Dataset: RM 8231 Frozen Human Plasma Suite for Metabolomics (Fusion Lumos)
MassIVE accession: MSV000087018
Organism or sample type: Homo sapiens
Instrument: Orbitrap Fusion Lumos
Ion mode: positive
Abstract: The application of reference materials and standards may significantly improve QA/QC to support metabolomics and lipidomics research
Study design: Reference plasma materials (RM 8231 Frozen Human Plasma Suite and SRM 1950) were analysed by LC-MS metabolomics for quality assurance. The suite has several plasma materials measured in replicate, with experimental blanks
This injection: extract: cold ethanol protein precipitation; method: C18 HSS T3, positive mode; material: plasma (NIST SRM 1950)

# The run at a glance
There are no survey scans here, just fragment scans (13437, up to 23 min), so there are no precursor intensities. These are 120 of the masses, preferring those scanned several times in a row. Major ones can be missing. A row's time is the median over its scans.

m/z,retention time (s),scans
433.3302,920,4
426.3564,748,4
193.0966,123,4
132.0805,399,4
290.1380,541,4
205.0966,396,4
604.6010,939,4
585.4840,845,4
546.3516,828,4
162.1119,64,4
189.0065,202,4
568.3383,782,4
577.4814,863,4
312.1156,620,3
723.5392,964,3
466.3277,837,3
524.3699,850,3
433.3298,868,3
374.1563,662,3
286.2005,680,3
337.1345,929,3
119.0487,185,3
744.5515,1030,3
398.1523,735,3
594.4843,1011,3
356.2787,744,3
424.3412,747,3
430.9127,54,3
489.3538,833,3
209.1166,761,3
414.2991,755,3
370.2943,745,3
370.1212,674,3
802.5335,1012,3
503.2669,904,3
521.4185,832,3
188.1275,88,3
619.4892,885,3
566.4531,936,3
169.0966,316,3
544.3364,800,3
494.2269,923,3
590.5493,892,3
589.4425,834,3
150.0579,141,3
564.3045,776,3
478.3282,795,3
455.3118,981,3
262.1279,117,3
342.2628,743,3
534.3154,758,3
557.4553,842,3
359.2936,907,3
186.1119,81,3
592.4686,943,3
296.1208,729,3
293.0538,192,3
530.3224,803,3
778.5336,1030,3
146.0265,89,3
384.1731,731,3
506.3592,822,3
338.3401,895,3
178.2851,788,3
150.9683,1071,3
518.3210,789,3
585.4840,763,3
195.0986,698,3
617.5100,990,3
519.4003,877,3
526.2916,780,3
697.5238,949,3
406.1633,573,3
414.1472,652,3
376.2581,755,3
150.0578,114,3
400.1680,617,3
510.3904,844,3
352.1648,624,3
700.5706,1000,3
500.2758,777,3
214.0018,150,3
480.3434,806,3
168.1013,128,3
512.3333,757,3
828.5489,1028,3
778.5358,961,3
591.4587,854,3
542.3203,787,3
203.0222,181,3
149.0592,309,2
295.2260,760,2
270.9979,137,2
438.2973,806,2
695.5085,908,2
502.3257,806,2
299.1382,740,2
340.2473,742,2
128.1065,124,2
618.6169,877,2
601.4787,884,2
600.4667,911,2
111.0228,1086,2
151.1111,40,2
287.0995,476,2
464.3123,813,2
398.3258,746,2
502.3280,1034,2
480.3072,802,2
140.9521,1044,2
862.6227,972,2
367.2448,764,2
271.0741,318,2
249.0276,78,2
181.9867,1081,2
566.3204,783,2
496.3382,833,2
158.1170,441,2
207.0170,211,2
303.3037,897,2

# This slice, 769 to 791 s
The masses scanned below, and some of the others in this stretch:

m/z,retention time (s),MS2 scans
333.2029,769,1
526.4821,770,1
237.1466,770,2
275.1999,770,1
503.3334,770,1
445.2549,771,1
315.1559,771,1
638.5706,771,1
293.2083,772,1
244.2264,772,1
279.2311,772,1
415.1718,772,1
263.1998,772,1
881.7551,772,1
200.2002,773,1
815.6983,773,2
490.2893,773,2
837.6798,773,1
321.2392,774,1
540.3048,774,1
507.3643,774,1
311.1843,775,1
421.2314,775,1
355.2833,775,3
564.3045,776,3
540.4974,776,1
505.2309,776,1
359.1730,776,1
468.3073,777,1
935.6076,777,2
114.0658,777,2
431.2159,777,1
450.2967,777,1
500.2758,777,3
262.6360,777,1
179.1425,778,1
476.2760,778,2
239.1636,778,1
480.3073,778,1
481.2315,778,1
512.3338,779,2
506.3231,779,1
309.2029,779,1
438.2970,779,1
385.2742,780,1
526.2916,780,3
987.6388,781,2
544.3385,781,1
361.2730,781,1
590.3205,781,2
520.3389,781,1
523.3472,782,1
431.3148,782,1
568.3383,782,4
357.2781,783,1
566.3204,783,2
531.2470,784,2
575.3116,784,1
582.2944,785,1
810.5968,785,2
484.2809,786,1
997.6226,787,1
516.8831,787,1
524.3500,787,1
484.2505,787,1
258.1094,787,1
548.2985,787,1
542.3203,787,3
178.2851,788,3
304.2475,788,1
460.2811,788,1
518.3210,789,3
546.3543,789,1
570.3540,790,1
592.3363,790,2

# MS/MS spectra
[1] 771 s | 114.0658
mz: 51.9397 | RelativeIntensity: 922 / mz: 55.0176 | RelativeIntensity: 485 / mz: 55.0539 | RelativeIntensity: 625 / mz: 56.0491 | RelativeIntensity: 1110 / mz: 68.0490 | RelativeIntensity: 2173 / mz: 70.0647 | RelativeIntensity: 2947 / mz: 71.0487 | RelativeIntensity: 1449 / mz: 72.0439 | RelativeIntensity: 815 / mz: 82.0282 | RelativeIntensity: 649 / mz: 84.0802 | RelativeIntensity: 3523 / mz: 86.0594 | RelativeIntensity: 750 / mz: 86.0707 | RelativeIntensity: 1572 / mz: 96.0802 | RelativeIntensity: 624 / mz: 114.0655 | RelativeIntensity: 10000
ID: Likely formula C4H7N3O ([M+H]+, ion C4H8N3O+).

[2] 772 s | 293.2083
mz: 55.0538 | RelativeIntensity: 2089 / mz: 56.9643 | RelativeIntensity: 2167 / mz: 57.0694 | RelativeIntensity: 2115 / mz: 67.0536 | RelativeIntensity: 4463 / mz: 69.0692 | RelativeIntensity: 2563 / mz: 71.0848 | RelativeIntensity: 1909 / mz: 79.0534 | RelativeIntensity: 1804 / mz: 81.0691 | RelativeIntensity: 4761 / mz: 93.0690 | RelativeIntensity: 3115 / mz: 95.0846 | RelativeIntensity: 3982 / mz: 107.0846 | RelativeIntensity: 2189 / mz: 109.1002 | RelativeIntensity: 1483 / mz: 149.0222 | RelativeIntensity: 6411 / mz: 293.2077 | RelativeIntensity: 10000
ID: Ion C16H30NaO3+; neutral C16H30O3, RDBE 2; structure open.
Peaks: 55.0538 C4H7+; 57.0694 C4H9+; 67.0536 C5H7+; 69.0692 C5H9+; 71.0848 C5H11+; 79.0534 C6H7+; 81.0691 C6H9+; 93.0690 C7H9+; 95.0846 C7H11+; 107.0846 C8H11+; 109.1002 C8H13+; 293.2077 C16H30NaO3+ precursor

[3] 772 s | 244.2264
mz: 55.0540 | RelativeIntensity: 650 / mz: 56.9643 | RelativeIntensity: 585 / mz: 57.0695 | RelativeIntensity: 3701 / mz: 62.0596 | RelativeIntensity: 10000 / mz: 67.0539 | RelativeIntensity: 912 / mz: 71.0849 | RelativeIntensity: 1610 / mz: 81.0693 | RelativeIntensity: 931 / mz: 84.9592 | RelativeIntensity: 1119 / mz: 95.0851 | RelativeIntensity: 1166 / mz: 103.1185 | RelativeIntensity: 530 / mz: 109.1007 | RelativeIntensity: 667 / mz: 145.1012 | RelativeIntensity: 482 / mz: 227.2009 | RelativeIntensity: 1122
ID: [M+H]+, C14H29NO2, CCCCCCCCCCCC(=O)NCCO, N-lauroylethanolamine [level 2] Shorthand NAE 12:0. Branching and double-bond position are not determined by this spectrum.
Peaks: 55.0540 C4H7+; 57.0695 C4H9+; 62.0596 C2H8NO+; 67.0539 C5H7+; 71.0849 C5H11+; 81.0693 C6H9+; 95.0851 C7H11+; 109.1007 C8H13+

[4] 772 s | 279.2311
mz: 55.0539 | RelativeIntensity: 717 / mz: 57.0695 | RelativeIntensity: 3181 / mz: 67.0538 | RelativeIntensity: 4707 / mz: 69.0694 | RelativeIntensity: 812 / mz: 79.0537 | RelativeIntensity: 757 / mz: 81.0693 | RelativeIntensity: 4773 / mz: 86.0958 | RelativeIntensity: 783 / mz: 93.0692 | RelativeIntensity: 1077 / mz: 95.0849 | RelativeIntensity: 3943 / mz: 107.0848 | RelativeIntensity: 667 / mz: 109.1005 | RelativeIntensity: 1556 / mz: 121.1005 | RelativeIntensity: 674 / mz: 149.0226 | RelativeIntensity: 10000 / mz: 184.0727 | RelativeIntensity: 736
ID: Ion formula C18H31O2+; adduct and structure open. Confidence 1.00. Likely class: Fatty Acyls.
Peaks: 55.0539 C4H7+; 57.0695 C4H9+; 67.0538 C5H7+; 69.0694 C5H9+; 79.0537 C6H7+; 81.0693 C6H9+; 93.0692 C7H9+; 95.0849 C7H11+; 107.0848 C8H11+; 109.1005 C8H13+; 121.1005 C9H13+

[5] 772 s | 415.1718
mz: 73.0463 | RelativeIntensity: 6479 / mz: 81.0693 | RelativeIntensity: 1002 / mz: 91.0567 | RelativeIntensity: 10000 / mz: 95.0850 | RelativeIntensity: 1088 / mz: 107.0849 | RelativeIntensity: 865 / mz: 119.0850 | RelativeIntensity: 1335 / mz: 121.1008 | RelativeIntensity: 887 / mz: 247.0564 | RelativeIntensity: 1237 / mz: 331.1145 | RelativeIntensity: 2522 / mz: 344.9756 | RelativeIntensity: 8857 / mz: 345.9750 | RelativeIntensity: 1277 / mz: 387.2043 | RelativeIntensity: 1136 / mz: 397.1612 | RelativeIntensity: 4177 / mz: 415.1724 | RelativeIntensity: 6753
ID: Ion formula probably C21H28NaO7+. Much of the strong signal is not assigned to this ion.

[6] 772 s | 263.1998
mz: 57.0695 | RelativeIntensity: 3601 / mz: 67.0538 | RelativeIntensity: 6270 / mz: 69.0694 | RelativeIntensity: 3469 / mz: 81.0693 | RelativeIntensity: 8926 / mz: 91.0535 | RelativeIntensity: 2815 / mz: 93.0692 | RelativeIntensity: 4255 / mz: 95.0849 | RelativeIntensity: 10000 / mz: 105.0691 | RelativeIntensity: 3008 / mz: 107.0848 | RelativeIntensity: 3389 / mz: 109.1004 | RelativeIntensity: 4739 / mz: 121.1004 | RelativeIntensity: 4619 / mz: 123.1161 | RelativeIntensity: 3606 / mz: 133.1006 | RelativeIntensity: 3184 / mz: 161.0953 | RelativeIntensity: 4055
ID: Ion formula C17H27O2+; adduct and structure open. Confidence 1.00. Likely class: Fatty Acyls.
Peaks: 57.0695 C4H9+; 67.0538 C5H7+; 69.0694 C5H9+; 81.0693 C6H9+; 91.0535 C7H7+; 93.0692 C7H9+; 95.0849 C7H11+; 105.0691 C8H9+; 107.0848 C8H11+; 109.1004 C8H13+; 121.1004 C9H13+; 123.1161 C9H15+; 133.1006 C10H13+; 161.0953 C11H13O+

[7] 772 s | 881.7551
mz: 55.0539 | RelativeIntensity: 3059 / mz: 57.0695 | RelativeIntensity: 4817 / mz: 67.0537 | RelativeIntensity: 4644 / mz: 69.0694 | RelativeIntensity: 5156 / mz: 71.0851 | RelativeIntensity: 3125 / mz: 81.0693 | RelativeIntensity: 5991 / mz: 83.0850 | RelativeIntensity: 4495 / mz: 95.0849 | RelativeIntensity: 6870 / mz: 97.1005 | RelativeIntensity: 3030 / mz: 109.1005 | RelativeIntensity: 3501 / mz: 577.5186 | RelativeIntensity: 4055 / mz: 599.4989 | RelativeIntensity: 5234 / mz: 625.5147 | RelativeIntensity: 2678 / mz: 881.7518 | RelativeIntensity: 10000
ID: Likely formula C55H102O6 ([M+Na]+, ion C55H102NaO6+). Confidence 0.84. Likely class: Glycerolipids. A better scan would help confirm this.
Peaks: 55.0539 C4H7+; 57.0695 C4H9+; 67.0537 C5H7+; 69.0694 C5H9+; 71.0851 C5H11+; 81.0693 C6H9+; 83.0850 C6H11+; 95.0849 C7H11+; 97.1005 C7H13+; 109.1005 C8H13+; 625.5147 C39H70NaO4+; 881.7518 C55H102NaO6+ precursor

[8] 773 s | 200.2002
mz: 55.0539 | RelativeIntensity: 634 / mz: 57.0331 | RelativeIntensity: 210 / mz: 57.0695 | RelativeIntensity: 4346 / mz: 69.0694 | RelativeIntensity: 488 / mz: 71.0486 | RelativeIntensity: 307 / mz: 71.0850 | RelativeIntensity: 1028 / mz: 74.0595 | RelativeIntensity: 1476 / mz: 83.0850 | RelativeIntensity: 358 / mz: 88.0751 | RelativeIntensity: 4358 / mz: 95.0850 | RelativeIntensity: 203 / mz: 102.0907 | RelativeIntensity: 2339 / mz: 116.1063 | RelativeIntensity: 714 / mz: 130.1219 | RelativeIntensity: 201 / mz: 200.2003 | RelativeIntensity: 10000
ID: [M+H]+ of C12H25NO; probably Dodecanamide, CCCCCCCCCCCC(N)=O or a near isomer. Confidence 0.76.
Peaks: 55.0539 C4H7+; 57.0331 C3H5O+; 57.0695 C4H9+; 69.0694 C5H9+; 71.0486 C4H7O+; 71.0850 C5H11+; 74.0595 C3H8NO+; 83.0850 C6H11+; 88.0751 C4H10NO+; 95.0850 C7H11+; 102.0907 C5H12NO+; 116.1063 C6H14NO+; 130.1219 C7H16NO+; 200.2003 C12H26NO+ precursor

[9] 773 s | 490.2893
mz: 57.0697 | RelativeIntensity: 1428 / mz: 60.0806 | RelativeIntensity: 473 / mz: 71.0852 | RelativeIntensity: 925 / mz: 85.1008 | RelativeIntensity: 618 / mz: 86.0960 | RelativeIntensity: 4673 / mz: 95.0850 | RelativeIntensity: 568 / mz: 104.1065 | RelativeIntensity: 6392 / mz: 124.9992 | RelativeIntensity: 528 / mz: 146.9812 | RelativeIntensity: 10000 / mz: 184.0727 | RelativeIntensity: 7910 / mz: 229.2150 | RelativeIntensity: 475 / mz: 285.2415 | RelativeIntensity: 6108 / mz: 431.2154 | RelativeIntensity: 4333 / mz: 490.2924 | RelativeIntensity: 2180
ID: Level 3: C22H46NO7P | [M+Na]+ | LPC 14:0 or isomer. Class: lysophosphatidylcholine.
Peaks: 57.0697 C4H9+; 60.0806 C3H10N+; 71.0852 C5H11+; 85.1008 C6H13+; 86.0960 C5H12N+; 95.0850 C7H11+; 104.1065 C5H14NO+; 146.9812 C2H5NaO4P+; 285.2415 C17H33O3+; 431.2154 C19H37NaO7P+; 490.2924 C22H46NNaO7P+ precursor

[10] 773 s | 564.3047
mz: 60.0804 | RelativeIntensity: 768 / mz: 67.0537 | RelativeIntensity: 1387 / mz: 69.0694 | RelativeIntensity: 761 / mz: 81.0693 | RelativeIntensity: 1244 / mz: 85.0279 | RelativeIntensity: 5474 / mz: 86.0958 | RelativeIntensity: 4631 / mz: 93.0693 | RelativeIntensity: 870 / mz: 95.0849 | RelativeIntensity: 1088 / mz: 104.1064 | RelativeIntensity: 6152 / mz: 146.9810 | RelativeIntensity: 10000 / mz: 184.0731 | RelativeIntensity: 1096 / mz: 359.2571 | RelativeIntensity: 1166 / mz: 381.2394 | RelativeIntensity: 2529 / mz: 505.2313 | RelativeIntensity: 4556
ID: Likely the lipid LPC 20:5 (C28H48NO7P, [M+Na]+). Confidence 0.78.
Peaks: 60.0804 C3H10N+; 67.0537 C5H7+; 69.0694 C5H9+; 81.0693 C6H9+; 85.0279 C4H5O2+; 86.0958 C5H12N+; 93.0693 C7H9+; 95.0849 C7H11+; 104.1064 C5H14NO+; 146.9810 C2H5NaO4P+; 359.2571 C23H35O3+; 381.2394 C25H33O3+

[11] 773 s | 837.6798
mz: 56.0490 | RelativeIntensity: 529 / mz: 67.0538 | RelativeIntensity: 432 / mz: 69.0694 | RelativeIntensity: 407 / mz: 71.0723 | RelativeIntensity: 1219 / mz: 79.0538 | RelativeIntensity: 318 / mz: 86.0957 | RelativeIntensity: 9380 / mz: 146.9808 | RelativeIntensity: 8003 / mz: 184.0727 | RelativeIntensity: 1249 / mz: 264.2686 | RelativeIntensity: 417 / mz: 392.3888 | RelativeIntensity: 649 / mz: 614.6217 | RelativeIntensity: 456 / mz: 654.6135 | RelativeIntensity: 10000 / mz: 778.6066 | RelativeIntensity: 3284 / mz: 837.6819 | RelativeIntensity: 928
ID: Likely the lipid SM 42:1;O2 (C47H95N2O6P, [M+Na]+). Confidence 0.82.
Peaks: 56.0490 C3H6N+; 67.0538 C5H7+; 69.0694 C5H9+; 86.0957 C5H12N+; 146.9808 C2H5NaO4P+; 614.6217 C42H80NO+; 837.6819 C47H95N2NaO6P+ precursor

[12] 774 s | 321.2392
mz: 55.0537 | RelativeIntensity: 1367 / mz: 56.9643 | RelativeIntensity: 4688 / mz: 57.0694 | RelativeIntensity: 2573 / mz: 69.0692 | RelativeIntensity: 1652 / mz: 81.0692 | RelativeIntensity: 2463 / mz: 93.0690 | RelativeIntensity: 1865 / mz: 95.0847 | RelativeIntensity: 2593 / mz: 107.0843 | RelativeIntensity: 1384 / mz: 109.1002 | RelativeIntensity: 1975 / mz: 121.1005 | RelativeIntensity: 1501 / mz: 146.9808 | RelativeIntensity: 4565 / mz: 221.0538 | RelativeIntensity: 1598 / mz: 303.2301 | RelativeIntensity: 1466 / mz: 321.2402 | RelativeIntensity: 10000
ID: Ion formula probably C20H33O3+. Confidence 0.80.
Peaks: 55.0537 C4H7+; 57.0694 C4H9+; 69.0692 C5H9+; 81.0692 C6H9+; 93.0690 C7H9+; 95.0847 C7H11+; 107.0843 C8H11+; 109.1002 C8H13+; 121.1005 C9H13+; 303.2301 C20H31O2+; 321.2402 C20H33O3+ precursor

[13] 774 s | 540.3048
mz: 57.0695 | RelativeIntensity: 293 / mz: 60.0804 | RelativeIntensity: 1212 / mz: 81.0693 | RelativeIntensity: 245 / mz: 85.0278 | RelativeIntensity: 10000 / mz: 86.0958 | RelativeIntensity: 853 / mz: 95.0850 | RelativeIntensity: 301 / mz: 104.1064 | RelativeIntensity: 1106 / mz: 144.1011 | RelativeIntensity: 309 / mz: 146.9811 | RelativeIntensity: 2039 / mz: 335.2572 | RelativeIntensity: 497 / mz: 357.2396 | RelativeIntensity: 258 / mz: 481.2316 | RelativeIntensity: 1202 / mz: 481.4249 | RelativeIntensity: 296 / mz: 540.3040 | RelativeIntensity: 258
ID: Likely formula C26H48NO7P ([M+Na]+, ion C26H48NNaO7P+). Confidence 0.92. Likely class: Glycerophospholipids. A better scan would help confirm this.
Peaks: 60.0804 C3H10N+; 85.0278 C4H5O2+; 86.0958 C5H12N+; 104.1064 C5H14NO+; 146.9811 C2H5NaO4P+; 540.3040 C26H48NNaO7P+ precursor

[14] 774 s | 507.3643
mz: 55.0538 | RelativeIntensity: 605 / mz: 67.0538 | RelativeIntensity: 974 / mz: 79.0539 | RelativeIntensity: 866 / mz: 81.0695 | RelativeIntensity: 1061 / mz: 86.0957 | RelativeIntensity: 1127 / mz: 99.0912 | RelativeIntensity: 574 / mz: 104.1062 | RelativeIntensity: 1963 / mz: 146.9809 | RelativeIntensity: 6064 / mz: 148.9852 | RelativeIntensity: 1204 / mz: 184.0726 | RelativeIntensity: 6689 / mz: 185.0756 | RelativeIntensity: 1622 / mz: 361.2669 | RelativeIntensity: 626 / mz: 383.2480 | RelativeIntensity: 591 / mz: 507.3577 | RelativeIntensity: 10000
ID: Small ions: 104.1062 C5H14NO+, 99.0912 C5H11N2+, 86.0957 C5H12N+, 81.0695 C6H9+, 79.0539 C6H7+, 67.0538 C5H7+, 55.0538 C4H7+. Possible markers: 104.1062 (choline).

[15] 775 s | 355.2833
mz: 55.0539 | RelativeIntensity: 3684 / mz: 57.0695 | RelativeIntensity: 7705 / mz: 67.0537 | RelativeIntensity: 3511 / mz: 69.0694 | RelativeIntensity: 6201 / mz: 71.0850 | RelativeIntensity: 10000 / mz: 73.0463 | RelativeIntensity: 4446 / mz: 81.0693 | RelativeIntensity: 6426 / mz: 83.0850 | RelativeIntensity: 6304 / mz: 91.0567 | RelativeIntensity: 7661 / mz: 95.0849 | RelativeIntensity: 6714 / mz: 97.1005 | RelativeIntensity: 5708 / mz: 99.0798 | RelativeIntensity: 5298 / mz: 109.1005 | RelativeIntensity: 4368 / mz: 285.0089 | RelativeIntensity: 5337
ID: Likely formula C21H38O4 ([M+H]+, ion C21H39O4+). Confidence 0.94.
Peaks: 55.0539 C4H7+; 57.0695 C4H9+; 67.0537 C5H7+; 69.0694 C5H9+; 71.0850 C5H11+; 81.0693 C6H9+; 83.0850 C6H11+; 95.0849 C7H11+; 97.1005 C7H13+; 99.0798 C6H11O+; 109.1005 C8H13+

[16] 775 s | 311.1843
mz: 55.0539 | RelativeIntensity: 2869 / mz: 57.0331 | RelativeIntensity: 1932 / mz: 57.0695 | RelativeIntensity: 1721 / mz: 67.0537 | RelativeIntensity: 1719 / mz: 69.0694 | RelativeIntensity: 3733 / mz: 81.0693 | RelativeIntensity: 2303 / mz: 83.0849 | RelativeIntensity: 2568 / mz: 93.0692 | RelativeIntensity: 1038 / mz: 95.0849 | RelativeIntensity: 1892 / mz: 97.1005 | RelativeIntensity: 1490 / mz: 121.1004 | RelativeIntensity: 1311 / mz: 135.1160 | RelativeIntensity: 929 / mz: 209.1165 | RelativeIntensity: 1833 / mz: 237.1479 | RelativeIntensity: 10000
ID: Ion formula probably C17H27O5+. Confidence 0.89.
Peaks: 55.0539 C4H7+; 57.0331 C3H5O+; 57.0695 C4H9+; 67.0537 C5H7+; 69.0694 C5H9+; 81.0693 C6H9+; 83.0849 C6H11+; 93.0692 C7H9+; 95.0849 C7H11+; 97.1005 C7H13+; 121.1004 C9H13+; 135.1160 C10H15+; 209.1165 C12H17O3+; 237.1479 C14H21O3+

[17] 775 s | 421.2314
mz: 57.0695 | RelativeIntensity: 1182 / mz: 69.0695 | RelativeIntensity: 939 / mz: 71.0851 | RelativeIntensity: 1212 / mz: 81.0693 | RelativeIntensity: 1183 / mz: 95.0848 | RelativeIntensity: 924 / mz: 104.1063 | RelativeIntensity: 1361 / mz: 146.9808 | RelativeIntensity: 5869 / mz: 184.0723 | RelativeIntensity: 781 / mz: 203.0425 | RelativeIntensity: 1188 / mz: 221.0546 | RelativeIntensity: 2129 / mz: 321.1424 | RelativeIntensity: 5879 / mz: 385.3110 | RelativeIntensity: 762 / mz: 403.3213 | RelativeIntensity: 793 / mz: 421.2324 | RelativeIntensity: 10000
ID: Small ions: 104.1063 C5H14NO+, 95.0848 C7H11+, 81.0693 C6H9+, 71.0851 C5H11+, 69.0695 C5H9+, 57.0695 C4H9+. Possible markers: 104.1063 (choline).

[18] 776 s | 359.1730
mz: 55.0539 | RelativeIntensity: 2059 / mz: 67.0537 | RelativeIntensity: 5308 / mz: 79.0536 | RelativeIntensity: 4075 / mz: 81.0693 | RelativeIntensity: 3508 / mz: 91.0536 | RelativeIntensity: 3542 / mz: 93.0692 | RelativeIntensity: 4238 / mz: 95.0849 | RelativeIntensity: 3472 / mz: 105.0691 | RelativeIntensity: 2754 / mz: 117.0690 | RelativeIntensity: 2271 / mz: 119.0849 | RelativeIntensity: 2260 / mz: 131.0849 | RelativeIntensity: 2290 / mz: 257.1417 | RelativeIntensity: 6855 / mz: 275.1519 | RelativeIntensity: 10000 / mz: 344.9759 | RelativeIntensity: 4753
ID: Small ions: 131.0849 C10H11+, 119.0849 C9H11+, 117.0690 C9H9+, 105.0691 C8H9+, 95.0849 C7H11+, 93.0692 C7H9+, 91.0536 C7H7+, 81.0693 C6H9+, 79.0536 C6H7+, 67.0537 C5H7+, 55.0539 C4H7+. Possible markers: 91.0536 (benzyl or tropylium). Formula candidates: C15H27N4O4S+ 0.19.

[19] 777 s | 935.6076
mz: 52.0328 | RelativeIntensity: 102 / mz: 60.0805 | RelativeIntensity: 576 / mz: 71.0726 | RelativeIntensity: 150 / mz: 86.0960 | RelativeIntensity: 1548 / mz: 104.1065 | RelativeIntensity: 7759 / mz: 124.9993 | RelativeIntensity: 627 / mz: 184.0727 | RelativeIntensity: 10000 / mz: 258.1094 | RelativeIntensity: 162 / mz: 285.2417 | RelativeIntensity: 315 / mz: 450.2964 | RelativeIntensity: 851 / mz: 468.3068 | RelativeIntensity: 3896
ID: Comes out with scan 9, and the two masses fit one molecule, C22H46NO7P, as [M+Na]+ there and [2M+H]+ here. So this ion is probably C44H93N2O14P2+.
Peaks: 60.0805 C3H10N+; 86.0960 C5H12N+; 104.1065 C5H14NO+; 124.9993 C2H6O4P+; 184.0727 C5H15NO4P+

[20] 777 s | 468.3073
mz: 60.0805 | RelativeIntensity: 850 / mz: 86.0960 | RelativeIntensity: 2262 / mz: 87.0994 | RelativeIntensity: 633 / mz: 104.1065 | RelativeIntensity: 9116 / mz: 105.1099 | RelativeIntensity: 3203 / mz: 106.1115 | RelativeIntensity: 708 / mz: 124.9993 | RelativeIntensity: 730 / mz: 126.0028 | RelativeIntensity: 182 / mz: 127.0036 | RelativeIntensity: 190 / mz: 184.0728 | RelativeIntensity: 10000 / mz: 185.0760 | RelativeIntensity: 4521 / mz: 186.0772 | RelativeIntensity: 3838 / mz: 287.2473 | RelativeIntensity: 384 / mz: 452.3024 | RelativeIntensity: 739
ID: Elutes with scan 9, and together they fit one molecule, C22H46NO7P, as [M+Na]+ there and [M+H]+ here. Level 3: LPC 14:0 | C22H46NO7P | [M+H]+. The spectrum gives chain length, not branching or attachment site.
Peaks: 60.0805 C3H10N+; 86.0960 C5H12N+; 104.1065 C5H14NO+; 124.9993 C2H6O4P+; 184.0728 C5H15NO4P+

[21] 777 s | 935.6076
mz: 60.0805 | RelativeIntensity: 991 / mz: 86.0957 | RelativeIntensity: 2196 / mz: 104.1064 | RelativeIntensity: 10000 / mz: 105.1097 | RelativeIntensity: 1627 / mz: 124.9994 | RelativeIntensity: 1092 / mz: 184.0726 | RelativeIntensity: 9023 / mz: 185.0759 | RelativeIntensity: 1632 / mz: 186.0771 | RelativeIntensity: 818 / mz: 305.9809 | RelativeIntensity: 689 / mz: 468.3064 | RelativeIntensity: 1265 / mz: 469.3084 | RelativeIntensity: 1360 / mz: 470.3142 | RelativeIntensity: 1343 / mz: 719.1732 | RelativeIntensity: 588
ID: Elutes with scan 20, and together they fit one molecule, C22H46NO7P, as [M+H]+ there and [2M+H]+ here. The ion is then C44H93N2O14P2+.
Peaks: 60.0805 C3H10N+; 86.0957 C5H12N+; 104.1064 C5H14NO+; 124.9994 C2H6O4P+; 184.0726 C5H15NO4P+

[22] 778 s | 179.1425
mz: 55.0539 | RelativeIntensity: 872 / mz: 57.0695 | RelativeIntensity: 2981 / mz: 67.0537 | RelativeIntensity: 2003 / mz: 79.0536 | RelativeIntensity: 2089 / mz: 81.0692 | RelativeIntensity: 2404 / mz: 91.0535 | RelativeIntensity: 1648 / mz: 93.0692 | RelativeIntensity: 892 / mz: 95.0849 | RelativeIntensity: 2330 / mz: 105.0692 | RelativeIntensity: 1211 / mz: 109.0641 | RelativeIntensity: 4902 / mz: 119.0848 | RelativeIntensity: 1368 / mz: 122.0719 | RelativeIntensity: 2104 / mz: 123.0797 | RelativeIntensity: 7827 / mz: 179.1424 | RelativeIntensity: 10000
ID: Ion formula C12H19O+; adduct and structure open. Confidence 1.00.
Peaks: 55.0539 C4H7+; 57.0695 C4H9+; 67.0537 C5H7+; 79.0536 C6H7+; 81.0692 C6H9+; 91.0535 C7H7+; 93.0692 C7H9+; 95.0849 C7H11+; 105.0692 C8H9+; 109.0641 C7H9O+; 119.0848 C9H11+; 122.0719 C8H10O+•; 123.0797 C8H11O+; 179.1424 C12H19O+ precursor

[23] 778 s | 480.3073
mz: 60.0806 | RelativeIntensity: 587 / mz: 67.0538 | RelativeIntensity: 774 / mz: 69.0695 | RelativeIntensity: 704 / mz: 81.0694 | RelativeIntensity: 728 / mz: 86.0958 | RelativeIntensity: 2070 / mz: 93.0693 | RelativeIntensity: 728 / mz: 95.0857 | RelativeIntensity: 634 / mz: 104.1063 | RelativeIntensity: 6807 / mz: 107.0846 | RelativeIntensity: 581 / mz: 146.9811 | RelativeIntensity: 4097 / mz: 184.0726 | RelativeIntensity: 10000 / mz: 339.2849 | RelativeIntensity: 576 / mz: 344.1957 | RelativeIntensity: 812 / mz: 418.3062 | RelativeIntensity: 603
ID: Ion formula C23H47NO7P+; adduct and structure open. Confidence 1.00. Likely class: Glycerophospholipids.
Peaks: 60.0806 C3H10N+; 67.0538 C5H7+; 69.0695 C5H9+; 81.0694 C6H9+; 86.0958 C5H12N+; 93.0693 C7H9+; 95.0857 C7H11+; 104.1063 C5H14NO+; 107.0846 C8H11+; 184.0726 C5H15NO4P+; 418.3062 C22H45NO4P+

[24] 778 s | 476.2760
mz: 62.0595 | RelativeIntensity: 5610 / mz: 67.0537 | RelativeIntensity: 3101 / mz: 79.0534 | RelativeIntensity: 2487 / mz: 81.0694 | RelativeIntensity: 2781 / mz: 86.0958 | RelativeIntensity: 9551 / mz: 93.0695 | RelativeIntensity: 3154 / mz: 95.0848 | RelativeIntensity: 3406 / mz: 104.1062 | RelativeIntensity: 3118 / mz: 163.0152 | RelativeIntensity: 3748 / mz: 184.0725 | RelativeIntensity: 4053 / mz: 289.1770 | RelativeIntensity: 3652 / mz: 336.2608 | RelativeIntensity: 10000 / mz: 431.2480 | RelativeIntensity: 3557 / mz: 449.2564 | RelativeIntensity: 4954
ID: Fragments are those of a lysophosphatidylcholine. Mass fits LPC 15:3, C23H42NO7P, as [M+H]+.
Peaks: 62.0595 C2H8NO+; 67.0537 C5H7+; 79.0534 C6H7+; 81.0694 C6H9+; 86.0958 C5H12N+; 93.0695 C7H9+; 95.0848 C7H11+; 104.1062 C5H14NO+; 163.0152 C5H8O4P+; 184.0725 C5H15NO4P+

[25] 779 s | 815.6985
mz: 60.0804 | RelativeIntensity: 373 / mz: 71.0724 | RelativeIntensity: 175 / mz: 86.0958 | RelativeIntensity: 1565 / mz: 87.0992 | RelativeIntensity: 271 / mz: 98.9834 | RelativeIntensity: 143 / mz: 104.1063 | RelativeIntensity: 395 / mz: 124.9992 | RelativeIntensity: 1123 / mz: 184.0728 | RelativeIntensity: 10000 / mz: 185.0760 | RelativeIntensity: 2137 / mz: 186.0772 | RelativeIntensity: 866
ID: Elutes with scan 11, and the two masses fit one molecule, C47H95N2O6P, as [M+Na]+ there and [M+H]+ here. sphingomyelin; SM 42:1;O2; C47H95N2O6P; [M+H]+.
Peaks: 86.0958 C5H12N+; 124.9992 C2H6O4P+; 184.0728 C5H15NO4P+

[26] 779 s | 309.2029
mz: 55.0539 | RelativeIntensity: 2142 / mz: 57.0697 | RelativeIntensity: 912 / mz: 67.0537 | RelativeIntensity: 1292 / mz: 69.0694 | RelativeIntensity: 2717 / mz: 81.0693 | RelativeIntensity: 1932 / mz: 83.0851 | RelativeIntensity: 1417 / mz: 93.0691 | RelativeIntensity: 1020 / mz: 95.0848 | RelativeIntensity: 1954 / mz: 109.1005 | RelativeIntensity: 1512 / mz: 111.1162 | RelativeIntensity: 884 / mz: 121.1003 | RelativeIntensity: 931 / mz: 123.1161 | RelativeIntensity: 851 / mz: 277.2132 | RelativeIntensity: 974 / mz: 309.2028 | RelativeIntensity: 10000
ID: Likely formula C16H30O4 ([M+Na]+, ion C16H30NaO4+). Confidence 0.93.
Peaks: 55.0539 C4H7+; 57.0697 C4H9+; 67.0537 C5H7+; 69.0694 C5H9+; 81.0693 C6H9+; 83.0851 C6H11+; 93.0691 C7H9+; 95.0848 C7H11+; 109.1005 C8H13+; 111.1162 C8H15+; 121.1003 C9H13+; 123.1161 C9H15+; 309.2028 C16H30NaO4+ precursor

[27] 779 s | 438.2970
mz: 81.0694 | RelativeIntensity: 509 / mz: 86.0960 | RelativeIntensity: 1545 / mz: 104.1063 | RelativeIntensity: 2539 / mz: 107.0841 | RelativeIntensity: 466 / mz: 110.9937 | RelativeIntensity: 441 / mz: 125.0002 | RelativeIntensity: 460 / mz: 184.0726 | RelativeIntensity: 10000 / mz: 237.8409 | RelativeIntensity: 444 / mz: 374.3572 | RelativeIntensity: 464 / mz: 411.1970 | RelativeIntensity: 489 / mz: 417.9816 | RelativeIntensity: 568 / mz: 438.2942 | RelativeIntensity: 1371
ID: Likely formula C21H44NO6P ([M+H]+, ion C21H45NO6P+). Confidence 0.94. Likely class: Glycerophospholipids.
Peaks: 81.0694 C6H9+; 86.0960 C5H12N+; 104.1063 C5H14NO+; 107.0841 C8H11+; 184.0726 C5H15NO4P+; 438.2942 C21H45NO6P+ precursor

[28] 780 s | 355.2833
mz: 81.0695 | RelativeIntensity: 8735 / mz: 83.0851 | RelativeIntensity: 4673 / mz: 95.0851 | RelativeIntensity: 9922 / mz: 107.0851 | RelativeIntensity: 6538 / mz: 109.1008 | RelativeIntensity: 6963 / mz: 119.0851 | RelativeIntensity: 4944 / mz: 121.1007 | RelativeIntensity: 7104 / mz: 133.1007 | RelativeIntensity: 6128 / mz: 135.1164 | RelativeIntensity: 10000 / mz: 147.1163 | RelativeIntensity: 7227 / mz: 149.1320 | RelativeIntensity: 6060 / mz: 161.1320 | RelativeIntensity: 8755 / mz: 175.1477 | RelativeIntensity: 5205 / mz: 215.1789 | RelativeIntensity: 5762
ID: Likely formula C21H38O4 ([M+H]+, ion C21H39O4+). Confidence 0.73.
Peaks: 81.0695 C6H9+; 83.0851 C6H11+; 95.0851 C7H11+; 107.0851 C8H11+; 109.1008 C8H13+; 119.0851 C9H11+; 121.1007 C9H13+; 133.1007 C10H13+; 135.1164 C10H15+; 147.1163 C11H15+; 149.1320 C11H17+; 161.1320 C12H17+; 175.1477 C13H19+

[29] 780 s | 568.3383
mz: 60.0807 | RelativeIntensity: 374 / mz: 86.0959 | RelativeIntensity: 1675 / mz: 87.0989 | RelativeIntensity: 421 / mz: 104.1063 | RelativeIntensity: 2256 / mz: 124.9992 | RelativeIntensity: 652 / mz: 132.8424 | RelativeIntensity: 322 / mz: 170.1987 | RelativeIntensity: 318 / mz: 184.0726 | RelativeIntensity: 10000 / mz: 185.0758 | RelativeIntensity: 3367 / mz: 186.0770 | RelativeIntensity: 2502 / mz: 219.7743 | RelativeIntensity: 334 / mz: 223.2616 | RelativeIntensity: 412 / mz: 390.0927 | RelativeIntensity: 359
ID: Lipid: LPC 22:6 (C30H50NO7P, [M+H]+).
Peaks: 86.0959 C5H12N+; 104.1063 C5H14NO+; 124.9992 C2H6O4P+; 184.0726 C5H15NO4P+

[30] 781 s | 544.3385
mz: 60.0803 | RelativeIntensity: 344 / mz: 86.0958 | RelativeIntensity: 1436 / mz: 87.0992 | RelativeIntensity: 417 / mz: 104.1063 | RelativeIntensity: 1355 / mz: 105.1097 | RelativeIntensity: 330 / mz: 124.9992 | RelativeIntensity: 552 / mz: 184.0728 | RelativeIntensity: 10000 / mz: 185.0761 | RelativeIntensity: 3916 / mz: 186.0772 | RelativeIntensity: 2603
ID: Fragments are those of a lysophosphatidylcholine. Mass fits LPC 20:4, C28H50NO7P, as [M+H]+.
Peaks: 86.0958 C5H12N+; 104.1063 C5H14NO+; 124.9992 C2H6O4P+; 184.0728 C5H15NO4P+

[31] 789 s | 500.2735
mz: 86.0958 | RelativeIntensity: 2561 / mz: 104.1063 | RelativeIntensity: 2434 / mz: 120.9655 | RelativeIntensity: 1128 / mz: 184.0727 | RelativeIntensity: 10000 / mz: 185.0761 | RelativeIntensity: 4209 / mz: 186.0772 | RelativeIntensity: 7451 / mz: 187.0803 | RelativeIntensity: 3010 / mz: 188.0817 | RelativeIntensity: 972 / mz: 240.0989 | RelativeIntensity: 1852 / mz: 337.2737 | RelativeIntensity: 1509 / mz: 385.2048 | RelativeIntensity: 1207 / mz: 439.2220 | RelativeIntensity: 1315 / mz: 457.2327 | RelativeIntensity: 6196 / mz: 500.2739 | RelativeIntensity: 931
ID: Ion formula C23H44NNaO7P+; adduct and structure open. Confidence 0.91. Likely class: Glycerophospholipids.
Peaks: 86.0958 C5H12N+; 104.1063 C5H14NO+; 500.2739 C23H44NNaO7P+ precursor

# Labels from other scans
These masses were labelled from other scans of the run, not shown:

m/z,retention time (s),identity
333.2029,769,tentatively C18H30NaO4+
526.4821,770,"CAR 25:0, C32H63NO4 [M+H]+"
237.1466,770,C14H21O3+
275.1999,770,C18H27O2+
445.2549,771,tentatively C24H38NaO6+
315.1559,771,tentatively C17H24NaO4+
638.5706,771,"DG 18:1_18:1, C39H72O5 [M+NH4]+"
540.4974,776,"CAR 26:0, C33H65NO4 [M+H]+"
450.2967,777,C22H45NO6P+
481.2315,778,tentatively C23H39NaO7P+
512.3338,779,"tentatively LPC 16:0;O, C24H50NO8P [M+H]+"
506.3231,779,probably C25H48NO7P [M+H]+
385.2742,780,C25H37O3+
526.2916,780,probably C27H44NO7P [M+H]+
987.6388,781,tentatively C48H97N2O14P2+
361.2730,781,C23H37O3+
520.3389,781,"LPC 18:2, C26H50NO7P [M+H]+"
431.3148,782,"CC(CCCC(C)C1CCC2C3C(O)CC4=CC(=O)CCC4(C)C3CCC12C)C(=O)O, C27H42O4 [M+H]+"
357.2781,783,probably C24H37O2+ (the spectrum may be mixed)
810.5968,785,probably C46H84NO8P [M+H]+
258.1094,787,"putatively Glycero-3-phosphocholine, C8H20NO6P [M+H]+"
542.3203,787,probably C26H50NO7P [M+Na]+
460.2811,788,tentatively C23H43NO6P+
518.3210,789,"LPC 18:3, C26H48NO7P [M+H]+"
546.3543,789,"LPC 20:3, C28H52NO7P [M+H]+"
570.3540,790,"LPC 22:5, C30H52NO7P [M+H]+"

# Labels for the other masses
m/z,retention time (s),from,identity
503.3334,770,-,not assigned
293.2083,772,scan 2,C16H30NaO3+
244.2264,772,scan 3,"putatively N-lauroylethanolamine or an isomer, C14H29NO2 [M+H]+"
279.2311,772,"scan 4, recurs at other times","C18H31O2+ (perhaps background, or a peak's tail)"
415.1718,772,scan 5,tentatively C21H28NaO7+ (the spectrum may be mixed)
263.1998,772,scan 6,C17H27O2+
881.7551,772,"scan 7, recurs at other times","probably C55H102O6 [M+Na]+ (perhaps background, or a peak's tail)"
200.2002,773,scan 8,"likely Dodecanamide or an isomer, C12H25NO [M+H]+, usually a lab contaminant"
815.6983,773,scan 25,"SM 42:1;O2, C47H95N2O6P [M+H]+"
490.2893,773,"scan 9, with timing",probably [M+Na]+ of the molecule that gives 468.3073 (LPC 14:0)
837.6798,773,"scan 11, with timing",probably [M+Na]+ of the molecule that gives 815.6983 (SM 42:1;O2)
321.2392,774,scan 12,tentatively C20H33O3+
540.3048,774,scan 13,probably C26H48NO7P [M+Na]+
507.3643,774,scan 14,not assigned
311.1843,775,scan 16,tentatively C17H27O5+
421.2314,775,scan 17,not assigned
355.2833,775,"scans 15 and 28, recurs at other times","probably C21H38O4 [M+H]+ (perhaps background, or a peak's tail)"
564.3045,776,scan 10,"likely LPC 20:5, C28H48NO7P [M+Na]+"
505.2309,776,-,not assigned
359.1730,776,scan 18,not assigned
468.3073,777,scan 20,"LPC 14:0, C22H46NO7P [M+H]+"
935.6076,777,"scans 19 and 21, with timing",probably [2M+H]+ of the molecule that gives 468.3073 (LPC 14:0)
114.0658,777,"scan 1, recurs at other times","probably C4H7N3O [M+H]+ (perhaps background, or a peak's tail)"
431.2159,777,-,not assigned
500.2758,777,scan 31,C23H44NNaO7P+
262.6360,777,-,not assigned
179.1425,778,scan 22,C12H19O+
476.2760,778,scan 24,"LPC 15:3, C23H42NO7P [M+H]+"
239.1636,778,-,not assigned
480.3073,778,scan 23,C23H47NO7P+
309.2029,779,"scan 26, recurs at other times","probably C16H30O4 [M+Na]+ (perhaps background, or a peak's tail)"
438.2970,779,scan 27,probably C21H44NO6P [M+H]+
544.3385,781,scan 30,"LPC 20:4, C28H50NO7P [M+H]+"
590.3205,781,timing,probably [M+Na]+ of the molecule that gives 568.3383 (LPC 22:6)
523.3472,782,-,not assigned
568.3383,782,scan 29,"LPC 22:6, C30H50NO7P [M+H]+"
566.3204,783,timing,probably [M+Na]+ of the molecule that gives 544.3385 (LPC 20:4)
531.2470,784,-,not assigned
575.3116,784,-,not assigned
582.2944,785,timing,probably [M+K]+ of the molecule that gives 544.3385 (LPC 20:4)
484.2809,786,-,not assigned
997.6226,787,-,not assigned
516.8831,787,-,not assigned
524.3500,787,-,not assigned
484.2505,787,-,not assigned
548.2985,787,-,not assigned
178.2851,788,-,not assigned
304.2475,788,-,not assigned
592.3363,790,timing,probably [M+Na]+ of the molecule that gives 570.3540 (LPC 22:5)

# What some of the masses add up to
- At 773 s, 2 masses probably come from one molecule, SM 42:1;O2 (C47H95N2O6P): 815.6983 [M+H]+ and 837.6798 [M+Na]+.
- At 777 s, 3 masses probably come from one molecule, LPC 14:0 (C22H46NO7P): 468.3073 [M+H]+, 490.2893 [M+Na]+ and 935.6076 [2M+H]+.
- At 781 s, 3 masses probably come from one molecule, LPC 20:4 (C28H50NO7P): 544.3385 [M+H]+, 566.3204 [M+Na]+ and 582.2944 [M+K]+.
- At 782 s, 2 masses probably come from one molecule, LPC 22:6 (C30H50NO7P): 568.3383 [M+H]+ and 590.3205 [M+Na]+.
- At 790 s, 2 masses probably come from one molecule, LPC 22:5 (C30H52NO7P): 570.3540 [M+H]+ and 592.3363 [M+Na]+.